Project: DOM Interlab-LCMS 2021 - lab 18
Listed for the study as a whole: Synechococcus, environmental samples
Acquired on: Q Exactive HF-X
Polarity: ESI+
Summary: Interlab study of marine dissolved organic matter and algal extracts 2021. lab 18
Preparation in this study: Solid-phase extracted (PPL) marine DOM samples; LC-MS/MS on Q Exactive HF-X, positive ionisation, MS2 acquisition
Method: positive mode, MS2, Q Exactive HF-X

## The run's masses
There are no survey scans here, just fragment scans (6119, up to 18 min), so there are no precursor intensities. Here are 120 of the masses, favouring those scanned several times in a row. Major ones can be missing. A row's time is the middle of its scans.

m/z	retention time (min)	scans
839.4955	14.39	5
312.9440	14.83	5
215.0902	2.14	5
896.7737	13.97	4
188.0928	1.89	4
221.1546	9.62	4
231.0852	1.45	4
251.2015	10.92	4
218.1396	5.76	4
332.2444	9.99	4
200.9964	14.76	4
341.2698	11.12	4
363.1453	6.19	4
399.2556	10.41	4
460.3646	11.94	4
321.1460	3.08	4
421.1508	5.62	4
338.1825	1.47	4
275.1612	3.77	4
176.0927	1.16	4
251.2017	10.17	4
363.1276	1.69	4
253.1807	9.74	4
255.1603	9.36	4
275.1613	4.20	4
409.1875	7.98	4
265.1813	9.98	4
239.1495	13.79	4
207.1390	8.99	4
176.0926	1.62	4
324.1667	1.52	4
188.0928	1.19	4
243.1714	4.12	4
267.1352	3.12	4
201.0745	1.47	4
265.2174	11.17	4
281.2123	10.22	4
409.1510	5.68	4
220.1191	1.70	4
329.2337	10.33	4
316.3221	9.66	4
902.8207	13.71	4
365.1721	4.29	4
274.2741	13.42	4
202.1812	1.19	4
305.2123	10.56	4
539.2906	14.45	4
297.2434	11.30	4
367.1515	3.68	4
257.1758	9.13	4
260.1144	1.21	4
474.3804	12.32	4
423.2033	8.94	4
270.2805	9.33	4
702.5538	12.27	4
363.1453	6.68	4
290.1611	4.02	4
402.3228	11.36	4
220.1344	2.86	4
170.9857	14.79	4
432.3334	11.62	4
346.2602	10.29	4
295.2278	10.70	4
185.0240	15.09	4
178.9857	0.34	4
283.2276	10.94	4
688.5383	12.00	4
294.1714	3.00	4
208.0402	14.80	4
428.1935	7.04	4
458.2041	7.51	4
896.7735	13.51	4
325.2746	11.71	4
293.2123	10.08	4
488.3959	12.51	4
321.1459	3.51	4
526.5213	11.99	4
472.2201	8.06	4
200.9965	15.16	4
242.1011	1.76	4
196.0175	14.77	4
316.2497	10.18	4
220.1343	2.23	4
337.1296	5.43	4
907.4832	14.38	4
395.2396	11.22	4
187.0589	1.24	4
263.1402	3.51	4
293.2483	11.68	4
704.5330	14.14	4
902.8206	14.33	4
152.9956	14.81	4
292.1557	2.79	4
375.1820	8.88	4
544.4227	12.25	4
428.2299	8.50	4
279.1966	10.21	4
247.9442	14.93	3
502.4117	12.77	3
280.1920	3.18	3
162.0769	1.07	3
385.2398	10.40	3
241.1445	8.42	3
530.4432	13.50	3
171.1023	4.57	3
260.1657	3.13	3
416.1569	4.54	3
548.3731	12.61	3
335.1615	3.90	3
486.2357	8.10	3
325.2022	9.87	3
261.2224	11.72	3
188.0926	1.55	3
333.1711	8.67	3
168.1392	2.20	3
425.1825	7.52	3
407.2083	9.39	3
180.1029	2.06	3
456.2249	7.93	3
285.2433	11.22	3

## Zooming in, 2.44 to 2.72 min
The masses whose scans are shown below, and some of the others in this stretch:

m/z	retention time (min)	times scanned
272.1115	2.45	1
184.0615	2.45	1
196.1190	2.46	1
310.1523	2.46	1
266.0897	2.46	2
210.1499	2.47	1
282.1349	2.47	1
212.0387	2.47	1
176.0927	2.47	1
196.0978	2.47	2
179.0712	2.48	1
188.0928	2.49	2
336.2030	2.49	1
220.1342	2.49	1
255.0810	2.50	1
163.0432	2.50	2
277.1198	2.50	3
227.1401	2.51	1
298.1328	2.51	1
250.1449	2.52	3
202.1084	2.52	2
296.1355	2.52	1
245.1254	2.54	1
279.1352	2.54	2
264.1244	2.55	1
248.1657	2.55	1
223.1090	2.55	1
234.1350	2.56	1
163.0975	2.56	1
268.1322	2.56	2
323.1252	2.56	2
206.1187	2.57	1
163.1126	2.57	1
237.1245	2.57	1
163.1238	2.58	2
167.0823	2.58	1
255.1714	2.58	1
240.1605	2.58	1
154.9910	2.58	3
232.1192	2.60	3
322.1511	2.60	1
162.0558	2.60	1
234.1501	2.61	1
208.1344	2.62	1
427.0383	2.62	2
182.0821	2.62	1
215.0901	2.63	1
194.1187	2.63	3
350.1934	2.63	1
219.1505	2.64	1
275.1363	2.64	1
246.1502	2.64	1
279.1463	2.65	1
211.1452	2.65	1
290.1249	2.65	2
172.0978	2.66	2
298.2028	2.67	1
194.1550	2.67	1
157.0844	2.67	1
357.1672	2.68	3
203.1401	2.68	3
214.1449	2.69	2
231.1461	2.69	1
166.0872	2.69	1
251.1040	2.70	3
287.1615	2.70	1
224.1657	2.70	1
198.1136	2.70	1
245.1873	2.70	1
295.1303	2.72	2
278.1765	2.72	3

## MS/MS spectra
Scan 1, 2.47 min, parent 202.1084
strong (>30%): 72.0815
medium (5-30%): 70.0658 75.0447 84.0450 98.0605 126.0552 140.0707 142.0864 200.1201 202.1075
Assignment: Composition C9H16NO4+; not identified further.
Peak assignments: m/z 70.0658 C4H8N+ (loss of C5H8O4); m/z 72.0815 C4H10N+ (loss of C5H6O4); m/z 75.0447 C3H7O2+ (loss of C6H9NO2); m/z 84.0450 C4H6NO+ (loss of C5H10O3); m/z 98.0605 C5H8NO+ (loss of C4H8O3); m/z 126.0552 C6H8NO2+ (loss of C3H8O2); m/z 140.0707 C7H10NO2+ (loss of C2H6O2); m/z 142.0864 C7H12NO2+ (loss of C2H4O2); m/z 202.1075 C9H16NO4+ (precursor)

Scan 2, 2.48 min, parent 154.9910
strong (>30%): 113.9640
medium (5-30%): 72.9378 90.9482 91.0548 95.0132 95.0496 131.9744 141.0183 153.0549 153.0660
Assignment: Likely iron adduct ion: FeC4H7N2O+.

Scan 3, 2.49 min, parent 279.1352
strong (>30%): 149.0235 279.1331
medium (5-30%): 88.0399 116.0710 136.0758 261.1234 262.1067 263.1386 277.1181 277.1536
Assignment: Composition C14H19N2O4+; not identified further.
Peak assignments: m/z 88.0399 C3H6NO2+ (loss of C11H13NO2); m/z 116.0710 C5H10NO2+ (loss of C9H9NO2); m/z 136.0758 C8H10NO+ (loss of C6H9NO3); m/z 149.0235 C8H5O3+ (loss of C6H14N2O); m/z 261.1234 C14H17N2O3+ (loss of H2O); m/z 262.1067 C14H16NO4+ (loss of NH3); m/z 279.1331 C14H19N2O4+ (precursor)

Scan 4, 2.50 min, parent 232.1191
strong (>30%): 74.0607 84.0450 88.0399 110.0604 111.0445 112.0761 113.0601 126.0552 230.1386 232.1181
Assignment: Likely formula C10H17NO5 ([M+H]+, ion C10H18NO5+).
Peak assignments: m/z 74.0607 C3H8NO+ (loss of C7H10O4); m/z 84.0450 C4H6NO+ (loss of C6H12O4); m/z 88.0399 C3H6NO2+ (loss of C7H12O3); m/z 110.0604 C6H8NO+ (loss of C4H10O4); m/z 111.0445 C6H7O2+ (loss of C4H11NO3); m/z 112.0761 C6H10NO+ (loss of C4H8O4); m/z 113.0601 C6H9O2+ (loss of C4H9NO3); m/z 126.0552 C6H8NO2+ (loss of C4H10O3); m/z 232.1181 C10H18NO5+ (precursor)

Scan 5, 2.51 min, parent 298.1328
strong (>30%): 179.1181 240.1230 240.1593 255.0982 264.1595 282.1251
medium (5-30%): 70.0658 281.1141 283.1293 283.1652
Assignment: Small ions: 70.0658 C4H8N+. Possible markers: 70.0658 (proline immonium).

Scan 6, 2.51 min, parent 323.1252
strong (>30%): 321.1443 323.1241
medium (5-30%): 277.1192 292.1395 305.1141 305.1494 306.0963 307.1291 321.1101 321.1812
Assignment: Best ion formula, uncertain: C15H19N2O6+.
Peak assignments: m/z 277.1192 C14H17N2O4+ (loss of CH2O2); m/z 305.1141 C15H17N2O5+ (loss of H2O); m/z 306.0963 C15H16NO6+ (loss of NH3); m/z 323.1241 C15H19N2O6+ (precursor)

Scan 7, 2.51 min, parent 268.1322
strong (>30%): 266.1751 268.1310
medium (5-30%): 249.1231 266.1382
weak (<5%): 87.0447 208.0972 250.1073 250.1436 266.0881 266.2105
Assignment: Small ions: 87.0447 C4H7O2+.

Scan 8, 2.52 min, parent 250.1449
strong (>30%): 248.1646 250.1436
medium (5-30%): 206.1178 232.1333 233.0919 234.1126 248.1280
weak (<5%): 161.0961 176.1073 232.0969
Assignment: Best ion formula, uncertain: C14H20NO3+.

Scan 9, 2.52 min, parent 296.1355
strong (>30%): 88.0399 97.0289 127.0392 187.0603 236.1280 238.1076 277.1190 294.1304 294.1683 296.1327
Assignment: Small ions: 97.0289 C5H5O2+, 88.0399 C3H6NO2+.

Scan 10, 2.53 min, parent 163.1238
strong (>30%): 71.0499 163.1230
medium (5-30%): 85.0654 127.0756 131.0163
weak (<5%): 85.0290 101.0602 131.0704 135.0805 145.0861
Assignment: Not annotated.

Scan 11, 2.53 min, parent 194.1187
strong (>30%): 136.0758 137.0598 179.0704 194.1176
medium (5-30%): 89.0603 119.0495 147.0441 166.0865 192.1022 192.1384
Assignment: Likely formula C11H15NO2 ([M+H]+, ion C11H16NO2+).
Peak assignments: m/z 119.0495 C8H7O+ (loss of C3H9NO); m/z 136.0758 C8H10NO+ (loss of C3H6O); m/z 137.0598 C8H9O2+ (loss of C3H7N); m/z 166.0865 C9H12NO2+ (loss of C2H4); m/z 194.1176 C11H16NO2+ (precursor)

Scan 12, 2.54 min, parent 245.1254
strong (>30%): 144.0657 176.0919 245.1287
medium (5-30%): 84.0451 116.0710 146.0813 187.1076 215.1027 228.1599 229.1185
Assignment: Small ions: 146.0813 C6H12NO3+, 144.0657 C6H10NO3+, 116.0710 C5H10NO2+, 84.0451 C4H6NO+. Possible markers: 84.0451 (glutamate or glutamine fragment). Formula candidates: C9H17N4O4+ 0.19.

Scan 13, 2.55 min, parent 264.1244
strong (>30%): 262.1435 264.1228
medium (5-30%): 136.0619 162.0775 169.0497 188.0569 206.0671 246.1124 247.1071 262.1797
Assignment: Best ion formula, uncertain: C14H18NO4+. Another ion of the same compound would help confirm this.

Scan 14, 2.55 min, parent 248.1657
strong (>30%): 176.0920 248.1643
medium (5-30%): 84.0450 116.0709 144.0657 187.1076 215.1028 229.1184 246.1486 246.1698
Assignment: Small ions: 116.0709 C5H10NO2+, 84.0450 C4H6NO+. Possible markers: 84.0450 (glutamate or glutamine fragment).

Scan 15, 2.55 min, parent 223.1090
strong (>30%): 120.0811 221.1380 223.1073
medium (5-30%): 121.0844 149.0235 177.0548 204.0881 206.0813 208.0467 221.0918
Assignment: Likely formula C11H14N2O3 ([M+H]+, ion C11H15N2O3+).
Peak assignments: m/z 120.0811 C8H10N+ (loss of C3H5NO3); m/z 149.0235 C8H5O3+ (loss of C3H10N2); m/z 177.0548 C10H9O3+ (loss of CH6N2); m/z 206.0813 C11H12NO3+ (loss of NH3); m/z 223.1073 C11H15N2O3+ (precursor)

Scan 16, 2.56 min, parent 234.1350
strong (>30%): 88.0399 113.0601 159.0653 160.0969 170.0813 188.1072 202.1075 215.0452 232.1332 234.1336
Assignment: Best ion formula, uncertain: C10H20NO5+.
Peak assignments: m/z 88.0399 C3H6NO2+ (loss of C7H14O3); m/z 113.0601 C6H9O2+ (loss of C4H11NO3); m/z 159.0653 C7H11O4+ (loss of C3H9NO); m/z 160.0969 C7H14NO3+ (loss of C3H6O2); m/z 170.0813 C8H12NO3+; m/z 202.1075 C9H16NO4+ (loss of CH4O); m/z 234.1336 C10H20NO5+ (precursor)

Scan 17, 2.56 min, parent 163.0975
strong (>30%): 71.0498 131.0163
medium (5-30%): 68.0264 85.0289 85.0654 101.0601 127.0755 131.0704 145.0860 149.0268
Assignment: Likely formula C7H14O4 ([M+H]+, ion C7H15O4+).
Peak assignments: m/z 71.0498 C4H7O+ (loss of C3H8O3); m/z 85.0289 C4H5O2+; m/z 85.0654 C5H9O+ (loss of C2H6O3); m/z 101.0601 C5H9O2+ (loss of C2H6O2); m/z 127.0755 C7H11O2+ (loss of 2 H2O); m/z 131.0704 C6H11O3+ (loss of CH4O); m/z 145.0860 C7H13O3+ (loss of H2O)

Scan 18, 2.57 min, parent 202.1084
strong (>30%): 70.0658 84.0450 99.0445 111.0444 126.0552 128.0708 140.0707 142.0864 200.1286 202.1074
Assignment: Composition C9H16NO4+; not identified further.
Peak assignments: m/z 70.0658 C4H8N+ (loss of C5H8O4); m/z 84.0450 C4H6NO+ (loss of C5H10O3); m/z 99.0445 C5H7O2+ (loss of C4H9NO2); m/z 111.0444 C6H7O2+ (loss of C3H9NO2); m/z 126.0552 C6H8NO2+ (loss of C3H8O2); m/z 128.0708 C6H10NO2+ (loss of C3H6O2); m/z 140.0707 C7H10NO2+ (loss of C2H6O2); m/z 142.0864 C7H12NO2+ (loss of C2H4O2); m/z 202.1074 C9H16NO4+ (precursor)

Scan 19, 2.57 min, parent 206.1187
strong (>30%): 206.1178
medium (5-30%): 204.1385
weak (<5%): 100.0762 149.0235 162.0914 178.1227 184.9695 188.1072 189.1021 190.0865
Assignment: Best ion formula, uncertain: C12H16NO2+.

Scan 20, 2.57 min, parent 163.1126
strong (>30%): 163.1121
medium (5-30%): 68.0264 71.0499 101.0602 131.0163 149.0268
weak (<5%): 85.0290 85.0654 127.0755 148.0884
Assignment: Likely formula C11H14O ([M+H]+, ion C11H15O+).

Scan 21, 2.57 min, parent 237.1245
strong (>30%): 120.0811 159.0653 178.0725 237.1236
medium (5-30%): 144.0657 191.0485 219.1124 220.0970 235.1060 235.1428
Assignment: Likely formula C12H16N2O3 ([M+H]+, ion C12H17N2O3+).
Peak assignments: m/z 120.0811 C8H10N+ (loss of C4H7NO3); m/z 144.0657 C6H10NO3+ (loss of C6H7N); m/z 219.1124 C12H15N2O2+ (loss of H2O); m/z 220.0970 C12H14NO3+ (loss of NH3); m/z 237.1236 C12H17N2O3+ (precursor)

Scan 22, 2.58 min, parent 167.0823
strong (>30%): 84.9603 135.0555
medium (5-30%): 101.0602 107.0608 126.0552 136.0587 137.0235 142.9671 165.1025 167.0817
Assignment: Likely formula C8H10N2O2 ([M+H]+, ion C8H11N2O2+).
Peak assignments: m/z 101.0602 C5H9O2+ (loss of C3H2N2); m/z 107.0608 C6H7N2+ (loss of C2H4O2); m/z 126.0552 C6H8NO2+ (loss of C2H3N); m/z 135.0555 C7H7N2O+ (loss of CH4O); m/z 167.0817 C8H11N2O2+ (precursor)

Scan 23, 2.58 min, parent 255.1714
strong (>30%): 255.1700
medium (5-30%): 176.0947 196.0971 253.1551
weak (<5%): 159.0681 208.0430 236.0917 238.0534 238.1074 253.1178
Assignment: Best ion formula, uncertain: C13H23N2O3+.
Peak assignments: m/z 159.0681 C10H9NO+•; m/z 176.0947 C10H12N2O+•; m/z 196.0971 C10H14NO3+ (loss of C3H9N); m/z 255.1700 C13H23N2O3+ (precursor)

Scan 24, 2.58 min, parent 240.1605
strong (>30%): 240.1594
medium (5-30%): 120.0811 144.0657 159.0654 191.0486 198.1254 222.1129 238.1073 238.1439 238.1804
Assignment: Small ions: 144.0657 C6H10NO3+, 120.0811 C8H10N+. Possible markers: 120.0811 (phenylalanine immonium).

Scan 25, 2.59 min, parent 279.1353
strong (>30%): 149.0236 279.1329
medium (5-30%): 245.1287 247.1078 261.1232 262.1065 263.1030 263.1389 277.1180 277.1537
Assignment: Composition C14H19N2O4+; not identified further.
Peak assignments: m/z 149.0236 C8H5O3+ (loss of C6H14N2O); m/z 247.1078 C13H15N2O3+ (loss of CH4O); m/z 261.1232 C14H17N2O3+ (loss of H2O); m/z 262.1065 C14H16NO4+ (loss of NH3); m/z 263.1030 C13H15N2O4+ (loss of CH4); m/z 279.1329 C14H19N2O4+ (precursor)

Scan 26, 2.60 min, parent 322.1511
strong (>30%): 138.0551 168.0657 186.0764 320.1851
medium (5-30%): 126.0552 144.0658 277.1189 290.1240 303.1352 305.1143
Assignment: Likely formula C13H23NO8 ([M+H]+, ion C13H24NO8+).
Peak assignments: m/z 126.0552 C6H8NO2+ (loss of C7H16O6); m/z 138.0551 C7H8NO2+; m/z 144.0658 C6H10NO3+ (loss of C7H14O5); m/z 168.0657 C8H10NO3+; m/z 186.0764 C8H12NO4+ (loss of C5H12O4); m/z 290.1240 C12H20NO7+ (loss of CH4O)

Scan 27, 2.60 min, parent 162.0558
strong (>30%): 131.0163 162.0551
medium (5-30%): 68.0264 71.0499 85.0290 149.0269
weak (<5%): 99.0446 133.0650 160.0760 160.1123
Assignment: Best ion formula, uncertain: C9H8NO2+.

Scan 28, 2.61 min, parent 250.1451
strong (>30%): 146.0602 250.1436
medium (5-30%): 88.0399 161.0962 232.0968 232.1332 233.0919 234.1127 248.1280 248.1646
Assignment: Composition C14H20NO3+; not identified further.
Peak assignments: m/z 88.0399 C3H6NO2+ (loss of C11H14O); m/z 146.0602 C9H8NO+ (loss of C5H12O2); m/z 161.0962 C11H13O+ (loss of C3H7NO2); m/z 232.1332 C14H18NO2+ (loss of H2O); m/z 234.1127 C13H16NO3+ (loss of CH4); m/z 250.1436 C14H20NO3+ (precursor)

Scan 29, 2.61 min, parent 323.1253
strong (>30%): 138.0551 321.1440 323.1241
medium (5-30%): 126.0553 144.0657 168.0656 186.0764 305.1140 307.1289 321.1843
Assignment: Composition C15H19N2O6+; not identified further.
Peak assignments: m/z 126.0553 C6H8NO2+ (loss of C9H11NO4); m/z 138.0551 C7H8NO2+ (loss of C8H11NO4); m/z 144.0657 C6H10NO3+ (loss of C9H9NO3); m/z 168.0656 C8H10NO3+ (loss of C7H9NO3); m/z 186.0764 C8H12NO4+ (loss of C7H7NO2); m/z 305.1140 C15H17N2O5+ (loss of H2O); m/z 323.1241 C15H19N2O6+ (precursor)

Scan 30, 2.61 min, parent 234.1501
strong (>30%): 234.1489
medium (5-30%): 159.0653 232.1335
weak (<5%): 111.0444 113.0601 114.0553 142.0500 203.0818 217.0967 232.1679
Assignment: Best ion formula, uncertain: C14H20NO2+. This scan alone may not settle the call.

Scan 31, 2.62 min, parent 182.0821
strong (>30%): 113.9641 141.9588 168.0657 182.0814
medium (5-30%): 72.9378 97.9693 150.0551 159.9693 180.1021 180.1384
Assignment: Likely formula C9H11NO3 ([M+H]+, ion C9H12NO3+).

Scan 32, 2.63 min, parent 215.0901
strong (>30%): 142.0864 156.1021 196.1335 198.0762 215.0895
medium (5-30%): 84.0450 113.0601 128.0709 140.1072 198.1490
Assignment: Small ions: 84.0450 C4H6NO+. Possible markers: 84.0450 (glutamate or glutamine fragment).

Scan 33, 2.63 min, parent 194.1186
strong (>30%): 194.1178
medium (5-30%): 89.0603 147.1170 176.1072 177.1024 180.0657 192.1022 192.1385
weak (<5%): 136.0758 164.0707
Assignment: Likely formula C11H15NO2 ([M+H]+, ion C11H16NO2+).

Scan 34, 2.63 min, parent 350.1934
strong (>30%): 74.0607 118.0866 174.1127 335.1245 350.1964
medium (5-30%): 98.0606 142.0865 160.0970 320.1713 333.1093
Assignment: Small ions: 118.0866 C5H12NO2+, 98.0606 C5H8NO+, 74.0607 C3H8NO+.

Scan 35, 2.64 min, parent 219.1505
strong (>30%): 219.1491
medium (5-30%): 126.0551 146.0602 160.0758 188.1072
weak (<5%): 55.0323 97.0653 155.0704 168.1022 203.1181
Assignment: Likely formula C13H18N2O ([M+H]+, ion C13H19N2O+).

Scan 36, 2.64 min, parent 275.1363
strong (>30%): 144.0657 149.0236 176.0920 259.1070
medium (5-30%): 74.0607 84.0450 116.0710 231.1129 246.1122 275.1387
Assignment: Small ions: 144.0657 C6H10NO3+, 116.0710 C5H10NO2+, 84.0450 C4H6NO+, 74.0607 C3H8NO+. Possible markers: 84.0450 (glutamate or glutamine fragment).

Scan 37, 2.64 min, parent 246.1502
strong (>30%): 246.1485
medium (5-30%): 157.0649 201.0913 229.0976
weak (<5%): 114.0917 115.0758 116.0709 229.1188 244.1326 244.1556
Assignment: Best ion formula, uncertain: C15H20NO2+.
Peak assignments: m/z 114.0917 C6H12NO+ (loss of C9H8O); m/z 115.0758 C6H11O2+ (loss of C9H9N); m/z 116.0709 C5H10NO2+ (loss of C10H10); m/z 157.0649 C11H9O+ (loss of C4H11NO); m/z 201.0913 C13H13O2+ (loss of C2H7N); m/z 246.1485 C15H20NO2+ (precursor)

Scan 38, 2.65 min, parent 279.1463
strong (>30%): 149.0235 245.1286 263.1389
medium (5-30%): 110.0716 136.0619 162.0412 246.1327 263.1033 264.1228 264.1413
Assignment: Not annotated.

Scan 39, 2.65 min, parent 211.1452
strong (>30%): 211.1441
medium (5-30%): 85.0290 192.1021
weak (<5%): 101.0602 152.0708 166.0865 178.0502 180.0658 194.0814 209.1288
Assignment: Best ion formula, uncertain: C11H19N2O2+.

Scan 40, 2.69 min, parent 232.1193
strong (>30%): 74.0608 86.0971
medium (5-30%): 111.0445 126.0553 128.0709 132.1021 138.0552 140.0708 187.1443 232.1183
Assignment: Best ion formula, uncertain: C10H18NO5+.
Peak assignments: m/z 74.0608 C3H8NO+ (loss of C7H10O4); m/z 86.0971 C5H12N+ (loss of C5H6O5); m/z 111.0445 C6H7O2+ (loss of C4H11NO3); m/z 126.0553 C6H8NO2+ (loss of C4H10O3); m/z 128.0709 C6H10NO2+ (loss of C4H8O3); m/z 132.1021 C6H14NO2+ (loss of C4H4O3); m/z 138.0552 C7H8NO2+; m/z 140.0708 C7H10NO2+ (loss of C3H8O3); m/z 232.1183 C10H18NO5+ (precursor)

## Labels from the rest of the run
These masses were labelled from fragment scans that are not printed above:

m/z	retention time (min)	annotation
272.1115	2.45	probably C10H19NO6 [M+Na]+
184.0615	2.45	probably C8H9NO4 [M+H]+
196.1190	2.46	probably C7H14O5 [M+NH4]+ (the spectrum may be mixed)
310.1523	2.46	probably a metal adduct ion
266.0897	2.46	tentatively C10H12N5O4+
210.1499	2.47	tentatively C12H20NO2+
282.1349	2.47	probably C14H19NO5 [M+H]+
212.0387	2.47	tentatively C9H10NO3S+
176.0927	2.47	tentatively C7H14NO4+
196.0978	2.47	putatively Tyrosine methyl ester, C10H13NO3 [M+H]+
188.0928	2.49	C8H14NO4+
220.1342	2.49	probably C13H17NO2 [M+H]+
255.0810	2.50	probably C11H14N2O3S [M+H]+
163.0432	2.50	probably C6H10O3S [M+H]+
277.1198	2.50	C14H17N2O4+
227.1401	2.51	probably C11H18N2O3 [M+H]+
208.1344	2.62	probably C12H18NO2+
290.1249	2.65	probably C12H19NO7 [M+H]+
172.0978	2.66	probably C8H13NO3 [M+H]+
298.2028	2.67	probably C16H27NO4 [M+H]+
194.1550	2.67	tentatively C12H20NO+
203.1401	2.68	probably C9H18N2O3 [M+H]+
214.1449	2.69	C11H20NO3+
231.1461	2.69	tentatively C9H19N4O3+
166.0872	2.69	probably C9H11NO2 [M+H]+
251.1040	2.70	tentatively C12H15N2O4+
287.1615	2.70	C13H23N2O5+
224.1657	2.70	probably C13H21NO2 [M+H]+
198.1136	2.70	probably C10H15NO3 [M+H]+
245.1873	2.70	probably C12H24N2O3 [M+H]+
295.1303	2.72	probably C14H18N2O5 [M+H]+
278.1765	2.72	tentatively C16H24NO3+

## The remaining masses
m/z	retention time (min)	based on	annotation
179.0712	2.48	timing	probably [M+H-NH3]+ of the molecule that gives 196.0978 (putatively Tyrosine methyl ester)
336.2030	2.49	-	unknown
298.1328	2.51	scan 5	unknown
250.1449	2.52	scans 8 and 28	tentatively C14H20NO3+
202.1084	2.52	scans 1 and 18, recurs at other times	C9H16NO4+ (perhaps background, or a peak's tail)
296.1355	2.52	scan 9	unknown
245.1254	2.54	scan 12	unknown
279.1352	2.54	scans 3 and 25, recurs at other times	C14H19N2O4+ (perhaps background, or a peak's tail)
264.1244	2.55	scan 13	tentatively C14H18NO4+
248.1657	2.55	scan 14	unknown
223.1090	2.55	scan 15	probably C11H14N2O3 [M+H]+
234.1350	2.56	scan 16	tentatively C10H20NO5+
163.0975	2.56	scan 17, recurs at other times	probably C7H14O4 [M+H]+ (perhaps background, or a peak's tail)
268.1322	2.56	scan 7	unknown
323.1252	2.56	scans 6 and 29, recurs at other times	tentatively C15H19N2O6+ (perhaps background, or a peak's tail)
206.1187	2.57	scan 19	tentatively C12H16NO2+
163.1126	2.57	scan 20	probably C11H14O [M+H]+
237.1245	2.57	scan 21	probably C12H16N2O3 [M+H]+
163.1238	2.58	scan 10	unknown
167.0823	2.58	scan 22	probably C8H10N2O2 [M+H]+
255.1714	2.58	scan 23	tentatively C13H23N2O3+
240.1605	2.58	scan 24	unknown
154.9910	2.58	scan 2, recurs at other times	probably an iron adduct ion (perhaps background, or a peak's tail)
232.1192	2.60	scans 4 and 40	probably C10H17NO5 [M+H]+
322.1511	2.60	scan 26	probably C13H23NO8 [M+H]+
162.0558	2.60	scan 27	tentatively C9H8NO2+
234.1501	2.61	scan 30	tentatively C14H20NO2+
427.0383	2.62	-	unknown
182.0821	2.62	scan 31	probably C9H11NO3 [M+H]+
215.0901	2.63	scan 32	unknown
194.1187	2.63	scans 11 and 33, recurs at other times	probably C11H15NO2 [M+H]+ (perhaps background, or a peak's tail)
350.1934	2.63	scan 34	unknown
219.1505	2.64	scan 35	probably C13H18N2O [M+H]+
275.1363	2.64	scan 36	unknown
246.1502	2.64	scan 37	tentatively C15H20NO2+
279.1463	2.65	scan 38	unknown
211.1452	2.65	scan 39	tentatively C11H19N2O2+
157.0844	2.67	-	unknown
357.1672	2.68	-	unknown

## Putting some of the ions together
- At 2.47 min, 2 masses probably come from one molecule, putatively Tyrosine methyl ester (C10H13NO3): 196.0978 [M+H]+ and 179.0712 [M+H-NH3]+.